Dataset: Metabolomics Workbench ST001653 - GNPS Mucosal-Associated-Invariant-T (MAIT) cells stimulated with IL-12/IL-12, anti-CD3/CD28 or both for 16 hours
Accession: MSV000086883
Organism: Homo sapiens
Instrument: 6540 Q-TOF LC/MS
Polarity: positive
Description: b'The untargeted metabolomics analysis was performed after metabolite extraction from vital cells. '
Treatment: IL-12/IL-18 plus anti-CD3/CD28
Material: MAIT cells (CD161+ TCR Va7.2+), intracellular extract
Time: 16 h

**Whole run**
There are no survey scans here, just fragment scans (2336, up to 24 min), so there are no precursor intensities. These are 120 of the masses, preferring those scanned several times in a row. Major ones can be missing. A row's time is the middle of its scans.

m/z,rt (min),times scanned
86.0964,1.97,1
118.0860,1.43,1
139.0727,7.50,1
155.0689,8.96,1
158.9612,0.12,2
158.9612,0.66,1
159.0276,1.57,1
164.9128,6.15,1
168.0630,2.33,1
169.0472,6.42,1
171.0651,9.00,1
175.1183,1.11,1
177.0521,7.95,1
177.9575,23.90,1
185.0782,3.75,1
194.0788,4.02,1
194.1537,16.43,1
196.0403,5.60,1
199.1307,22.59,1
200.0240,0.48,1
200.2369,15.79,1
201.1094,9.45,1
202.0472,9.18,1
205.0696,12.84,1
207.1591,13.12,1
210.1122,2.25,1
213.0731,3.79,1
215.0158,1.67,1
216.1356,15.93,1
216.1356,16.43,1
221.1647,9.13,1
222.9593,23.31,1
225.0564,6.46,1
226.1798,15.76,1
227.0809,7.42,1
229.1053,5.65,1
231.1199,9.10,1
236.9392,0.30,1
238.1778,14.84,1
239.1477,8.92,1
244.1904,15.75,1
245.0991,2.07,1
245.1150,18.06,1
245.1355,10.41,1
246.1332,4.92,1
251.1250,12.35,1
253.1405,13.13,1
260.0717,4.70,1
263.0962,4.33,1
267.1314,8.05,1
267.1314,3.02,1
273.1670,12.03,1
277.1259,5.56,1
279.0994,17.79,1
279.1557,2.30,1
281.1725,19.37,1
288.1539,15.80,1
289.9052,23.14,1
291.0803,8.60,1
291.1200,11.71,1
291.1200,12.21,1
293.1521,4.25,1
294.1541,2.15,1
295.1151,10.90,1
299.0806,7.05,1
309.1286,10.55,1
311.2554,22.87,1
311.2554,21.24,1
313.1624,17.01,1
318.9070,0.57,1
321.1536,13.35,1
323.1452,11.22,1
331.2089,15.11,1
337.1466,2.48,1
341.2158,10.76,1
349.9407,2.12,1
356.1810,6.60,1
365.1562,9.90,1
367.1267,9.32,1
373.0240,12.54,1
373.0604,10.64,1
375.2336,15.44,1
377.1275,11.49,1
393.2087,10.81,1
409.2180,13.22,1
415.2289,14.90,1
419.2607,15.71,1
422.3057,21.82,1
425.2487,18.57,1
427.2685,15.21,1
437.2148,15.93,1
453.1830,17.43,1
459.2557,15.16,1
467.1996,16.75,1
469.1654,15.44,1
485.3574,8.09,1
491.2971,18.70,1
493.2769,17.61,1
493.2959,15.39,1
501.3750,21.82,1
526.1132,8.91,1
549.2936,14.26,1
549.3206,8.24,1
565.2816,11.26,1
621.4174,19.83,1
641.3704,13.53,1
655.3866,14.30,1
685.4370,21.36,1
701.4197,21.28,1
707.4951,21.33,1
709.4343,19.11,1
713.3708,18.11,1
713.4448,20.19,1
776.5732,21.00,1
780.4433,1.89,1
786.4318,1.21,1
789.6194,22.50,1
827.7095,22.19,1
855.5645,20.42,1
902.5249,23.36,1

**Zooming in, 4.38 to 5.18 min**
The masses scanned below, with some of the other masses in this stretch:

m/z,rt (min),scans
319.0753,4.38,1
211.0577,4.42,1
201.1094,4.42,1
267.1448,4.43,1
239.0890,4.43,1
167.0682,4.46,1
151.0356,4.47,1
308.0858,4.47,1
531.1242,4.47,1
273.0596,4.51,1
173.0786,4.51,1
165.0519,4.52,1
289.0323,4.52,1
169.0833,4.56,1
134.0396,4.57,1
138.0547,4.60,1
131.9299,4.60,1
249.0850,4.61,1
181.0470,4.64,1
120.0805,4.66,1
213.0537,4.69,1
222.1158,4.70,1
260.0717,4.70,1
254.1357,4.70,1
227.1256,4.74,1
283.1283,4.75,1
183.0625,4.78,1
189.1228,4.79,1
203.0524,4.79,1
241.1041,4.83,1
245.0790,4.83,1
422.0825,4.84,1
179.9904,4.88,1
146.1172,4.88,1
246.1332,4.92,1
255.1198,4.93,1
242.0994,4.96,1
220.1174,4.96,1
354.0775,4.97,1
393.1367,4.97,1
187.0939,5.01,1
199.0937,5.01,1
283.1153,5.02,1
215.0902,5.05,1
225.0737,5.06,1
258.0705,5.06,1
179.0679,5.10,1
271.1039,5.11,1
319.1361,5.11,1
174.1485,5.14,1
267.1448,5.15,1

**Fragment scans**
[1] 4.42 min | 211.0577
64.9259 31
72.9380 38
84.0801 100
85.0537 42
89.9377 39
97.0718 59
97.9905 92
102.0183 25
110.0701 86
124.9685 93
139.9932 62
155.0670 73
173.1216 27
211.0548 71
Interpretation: Fragments with one fitting formula: 102.0183 C3H4NO3+.

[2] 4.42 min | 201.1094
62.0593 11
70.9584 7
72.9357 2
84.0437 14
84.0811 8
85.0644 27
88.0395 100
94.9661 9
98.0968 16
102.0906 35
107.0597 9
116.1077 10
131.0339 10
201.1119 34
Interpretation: Fragments with one fitting formula: 107.0597 C6H7N2+, 98.0968 C6H12N+, 84.0811 C5H10N+, 62.0593 C2H8NO+. Formula candidates: C6H13N6O2+, score 0.30.

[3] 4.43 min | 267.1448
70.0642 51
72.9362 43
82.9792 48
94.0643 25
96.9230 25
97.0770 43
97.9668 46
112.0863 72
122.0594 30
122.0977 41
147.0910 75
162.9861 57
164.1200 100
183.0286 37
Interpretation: Fragments with one fitting formula: 147.0910 C9H11N2+, 112.0863 C5H10N3+, 94.0643 C6H8N+, 70.0642 C4H8N+. Often a marker: 70.0642 (proline immonium); isomers are possible.

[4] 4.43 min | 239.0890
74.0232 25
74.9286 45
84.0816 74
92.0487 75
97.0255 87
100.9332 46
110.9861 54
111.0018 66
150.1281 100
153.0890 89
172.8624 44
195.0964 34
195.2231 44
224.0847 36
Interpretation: Losses from the precursor: C3H2O3 to 153.0890. Fragments with one fitting formula: 92.0487 C6H6N+, 74.0232 C2H4NO2+.

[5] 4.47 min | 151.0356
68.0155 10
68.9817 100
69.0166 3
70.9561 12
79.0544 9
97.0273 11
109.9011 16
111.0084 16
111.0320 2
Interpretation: Fragments with one fitting formula: 79.0544 C6H7+.

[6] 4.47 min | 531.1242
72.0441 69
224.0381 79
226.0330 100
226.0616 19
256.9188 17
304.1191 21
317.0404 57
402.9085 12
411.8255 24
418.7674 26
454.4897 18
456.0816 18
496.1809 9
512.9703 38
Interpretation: Fragments with one fitting formula: 72.0441 C3H6NO+. Formula candidates: C16H29N4O12P2+, score 0.14; C24H23N2O12+, score 0.12.

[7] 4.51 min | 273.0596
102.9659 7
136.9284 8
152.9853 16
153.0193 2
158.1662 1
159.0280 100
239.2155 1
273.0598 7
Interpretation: Formula candidates: C11H13O8+, score 0.51. The first would be C11H12O8 as [M+H]+.

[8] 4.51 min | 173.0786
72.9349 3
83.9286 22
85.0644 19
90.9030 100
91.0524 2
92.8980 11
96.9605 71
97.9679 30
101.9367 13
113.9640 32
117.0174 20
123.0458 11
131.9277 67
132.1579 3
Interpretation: Reads as inorganic or metal-containing ion. Estimated probability 0.80.

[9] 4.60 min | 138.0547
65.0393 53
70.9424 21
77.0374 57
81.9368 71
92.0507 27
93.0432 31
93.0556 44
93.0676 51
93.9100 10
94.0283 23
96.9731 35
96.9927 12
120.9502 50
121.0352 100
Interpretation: Best ion formula, uncertain: C7H8NO2+. Some main peaks are unassigned, so the spectrum may be mixed.

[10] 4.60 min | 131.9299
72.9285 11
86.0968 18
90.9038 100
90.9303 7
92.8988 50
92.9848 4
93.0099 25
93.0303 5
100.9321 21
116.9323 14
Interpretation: Reads as inorganic or metal-containing ion. A better scan would help confirm this. Estimated probability 0.77.

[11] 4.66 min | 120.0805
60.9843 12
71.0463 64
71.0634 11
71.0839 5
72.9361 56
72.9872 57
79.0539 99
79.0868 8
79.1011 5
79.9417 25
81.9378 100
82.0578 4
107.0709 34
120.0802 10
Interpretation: Fragments with one fitting formula: 107.0709 C4H11O3+, 79.0539 C6H7+.

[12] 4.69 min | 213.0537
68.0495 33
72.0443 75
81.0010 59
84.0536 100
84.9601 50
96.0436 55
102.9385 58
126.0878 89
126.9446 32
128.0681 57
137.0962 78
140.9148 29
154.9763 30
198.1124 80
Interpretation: Fragments with one fitting formula: 72.0443 C3H6NO+, 68.0495 C4H6N+.

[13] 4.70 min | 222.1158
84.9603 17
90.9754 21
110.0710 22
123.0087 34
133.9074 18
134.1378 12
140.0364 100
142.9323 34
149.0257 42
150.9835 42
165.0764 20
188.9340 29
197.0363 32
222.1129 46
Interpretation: Best ion formula, uncertain: C9H20NO3S+. Some main peaks are unassigned, so the spectrum may be mixed.

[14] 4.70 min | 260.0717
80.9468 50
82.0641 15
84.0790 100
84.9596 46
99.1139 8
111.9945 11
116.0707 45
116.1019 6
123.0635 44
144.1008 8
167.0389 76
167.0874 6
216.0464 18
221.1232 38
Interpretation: Best ion formula, uncertain: C9H19KNO3S+. This ion alone may not settle the call.

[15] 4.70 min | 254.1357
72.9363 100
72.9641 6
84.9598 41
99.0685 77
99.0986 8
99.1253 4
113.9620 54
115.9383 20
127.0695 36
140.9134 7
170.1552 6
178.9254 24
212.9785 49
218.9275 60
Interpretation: Composition C11H21NNaO4+; not identified further. This ion alone may not settle the call. Some main peaks are unassigned, so the spectrum may be mixed.

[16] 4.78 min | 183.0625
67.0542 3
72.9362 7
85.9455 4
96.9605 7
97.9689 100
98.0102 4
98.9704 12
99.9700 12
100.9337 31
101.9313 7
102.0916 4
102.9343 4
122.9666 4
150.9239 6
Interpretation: Reads as inorganic or metal-containing ion. Estimated probability 0.80.

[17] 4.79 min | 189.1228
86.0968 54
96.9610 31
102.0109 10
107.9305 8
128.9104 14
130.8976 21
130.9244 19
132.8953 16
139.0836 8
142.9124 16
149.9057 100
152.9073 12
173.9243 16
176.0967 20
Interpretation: Best ion formula, uncertain: C8H17N2O3+. Some main peaks are unassigned, so the spectrum may be mixed.

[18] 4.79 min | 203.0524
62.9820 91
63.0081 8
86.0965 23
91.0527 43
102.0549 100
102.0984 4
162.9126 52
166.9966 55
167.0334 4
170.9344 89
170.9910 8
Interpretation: Not annotated.

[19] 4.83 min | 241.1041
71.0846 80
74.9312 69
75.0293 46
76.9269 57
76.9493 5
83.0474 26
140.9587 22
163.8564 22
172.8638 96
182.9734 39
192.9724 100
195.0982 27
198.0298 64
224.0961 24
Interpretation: Losses from the precursor: CH2O2 to 195.0982. Fragments with one fitting formula: 71.0846 C5H11+.

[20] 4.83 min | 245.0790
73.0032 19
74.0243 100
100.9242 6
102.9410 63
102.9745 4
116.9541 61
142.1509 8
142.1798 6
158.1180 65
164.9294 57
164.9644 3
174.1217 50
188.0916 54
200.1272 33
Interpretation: Fragments with one fitting formula: 74.0243 C2H4NO2+.

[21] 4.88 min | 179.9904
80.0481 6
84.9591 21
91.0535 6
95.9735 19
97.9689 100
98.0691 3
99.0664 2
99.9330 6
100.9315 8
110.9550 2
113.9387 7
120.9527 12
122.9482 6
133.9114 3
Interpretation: Reads as inorganic or metal-containing ion. Estimated probability 0.80.

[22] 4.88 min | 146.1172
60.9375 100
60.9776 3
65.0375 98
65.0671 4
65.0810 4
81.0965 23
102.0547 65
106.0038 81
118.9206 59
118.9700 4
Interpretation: Composition C7H16NO2+; not identified further. Some main peaks are unassigned, so the spectrum may be mixed.

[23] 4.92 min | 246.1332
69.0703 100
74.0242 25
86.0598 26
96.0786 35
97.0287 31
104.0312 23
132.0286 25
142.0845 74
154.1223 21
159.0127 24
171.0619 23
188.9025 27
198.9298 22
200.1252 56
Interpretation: Ion C11H20NO5+, likely [M+H]+ of C11H19NO5; structure open.

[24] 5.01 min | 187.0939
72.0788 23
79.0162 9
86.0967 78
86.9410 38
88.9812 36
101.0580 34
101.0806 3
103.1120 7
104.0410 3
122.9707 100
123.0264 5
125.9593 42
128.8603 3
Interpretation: Fragments with one fitting formula: 103.1120 C6H15O+.

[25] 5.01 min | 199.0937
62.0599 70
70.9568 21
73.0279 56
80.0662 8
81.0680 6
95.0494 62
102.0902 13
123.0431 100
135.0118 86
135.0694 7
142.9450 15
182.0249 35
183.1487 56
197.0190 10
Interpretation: Fragments with one fitting formula: 73.0279 C3H5O2+, 62.0599 C2H8NO+.

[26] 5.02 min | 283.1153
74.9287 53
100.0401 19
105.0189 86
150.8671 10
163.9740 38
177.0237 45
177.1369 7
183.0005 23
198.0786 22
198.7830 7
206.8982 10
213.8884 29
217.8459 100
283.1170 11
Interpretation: Fragments with one fitting formula: 105.0189 C3H5O4+, 100.0401 C4H6NO2+.

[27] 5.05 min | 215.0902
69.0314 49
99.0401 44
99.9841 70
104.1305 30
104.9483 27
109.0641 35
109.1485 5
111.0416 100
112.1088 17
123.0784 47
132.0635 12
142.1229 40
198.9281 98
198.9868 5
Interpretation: Losses from the precursor: C6H10O4 to 69.0314.

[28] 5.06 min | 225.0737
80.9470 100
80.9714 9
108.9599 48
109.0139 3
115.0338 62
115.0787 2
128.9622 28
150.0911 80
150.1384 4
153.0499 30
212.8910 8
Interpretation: Best ion formula, uncertain: C9H14NaO5+. This ion alone may not settle the call. Some main peaks are unassigned, so the spectrum may be mixed.

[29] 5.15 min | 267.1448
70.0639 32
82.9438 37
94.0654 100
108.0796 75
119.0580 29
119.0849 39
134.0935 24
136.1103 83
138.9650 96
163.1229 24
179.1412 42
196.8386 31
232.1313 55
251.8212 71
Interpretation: Fragments with one fitting formula: 163.1229 C10H15N2+, 119.0849 C9H11+, 94.0654 C6H8N+.

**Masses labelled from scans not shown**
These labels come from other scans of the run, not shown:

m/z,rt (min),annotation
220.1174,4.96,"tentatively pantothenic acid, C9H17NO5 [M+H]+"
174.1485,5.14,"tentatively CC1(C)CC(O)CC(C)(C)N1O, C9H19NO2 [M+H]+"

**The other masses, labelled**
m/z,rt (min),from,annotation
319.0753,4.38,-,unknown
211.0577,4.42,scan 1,unknown
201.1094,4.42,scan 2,unknown
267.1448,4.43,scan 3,unknown
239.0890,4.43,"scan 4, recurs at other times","unknown (perhaps background, or a peak's tail)"
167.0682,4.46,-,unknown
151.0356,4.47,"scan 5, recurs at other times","unknown (perhaps background, or a peak's tail)"
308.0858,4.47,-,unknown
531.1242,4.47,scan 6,unknown
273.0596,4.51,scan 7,unknown
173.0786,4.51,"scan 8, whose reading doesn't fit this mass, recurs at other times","unknown (perhaps background, or a peak's tail)"
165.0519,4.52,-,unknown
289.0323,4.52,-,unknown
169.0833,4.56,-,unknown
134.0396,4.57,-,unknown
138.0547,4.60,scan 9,tentatively C7H8NO2+ (the spectrum may be mixed)
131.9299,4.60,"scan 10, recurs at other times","probably an inorganic or metal-containing ion (perhaps background, or a peak's tail)"
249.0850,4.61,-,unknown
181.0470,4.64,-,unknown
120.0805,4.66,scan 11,unknown
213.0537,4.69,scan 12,unknown
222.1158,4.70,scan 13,tentatively C9H20NO3S+ (the spectrum may be mixed)
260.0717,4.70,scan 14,tentatively C9H19KNO3S+
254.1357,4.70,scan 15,probably C11H21NNaO4+ (the spectrum may be mixed)
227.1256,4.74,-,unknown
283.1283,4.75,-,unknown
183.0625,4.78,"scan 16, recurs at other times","probably an inorganic or metal-containing ion (perhaps background, or a peak's tail)"
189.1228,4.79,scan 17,tentatively C8H17N2O3+ (the spectrum may be mixed)
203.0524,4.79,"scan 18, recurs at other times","unknown (perhaps background, or a peak's tail)"
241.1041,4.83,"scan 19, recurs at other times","unknown (perhaps background, or a peak's tail)"
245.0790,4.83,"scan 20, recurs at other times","unknown (perhaps background, or a peak's tail)"
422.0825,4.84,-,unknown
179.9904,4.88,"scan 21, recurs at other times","probably an inorganic or metal-containing ion (perhaps background, or a peak's tail)"
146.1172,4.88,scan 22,probably C7H16NO2+ (the spectrum may be mixed)
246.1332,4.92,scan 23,probably C11H19NO5 [M+H]+
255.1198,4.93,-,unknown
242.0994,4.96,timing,probably [M+Na]+ of the molecule that gives 220.1174 (tentatively pantothenic acid)
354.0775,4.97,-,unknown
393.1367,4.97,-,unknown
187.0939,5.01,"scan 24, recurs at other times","unknown (perhaps background, or a peak's tail)"
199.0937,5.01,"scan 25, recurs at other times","unknown (perhaps background, or a peak's tail)"
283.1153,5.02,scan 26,unknown
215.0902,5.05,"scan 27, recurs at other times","unknown (perhaps background, or a peak's tail)"
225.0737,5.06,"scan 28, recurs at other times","tentatively C9H14NaO5+ (the spectrum may be mixed) (perhaps background, or a peak's tail)"
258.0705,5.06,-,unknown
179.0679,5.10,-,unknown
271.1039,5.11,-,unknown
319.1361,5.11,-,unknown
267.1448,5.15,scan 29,unknown

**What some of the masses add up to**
- At 4.96 min, 2 masses probably come from one molecule, tentatively pantothenic acid (C9H17NO5): 220.1174 [M+H]+ and 242.0994 [M+Na]+.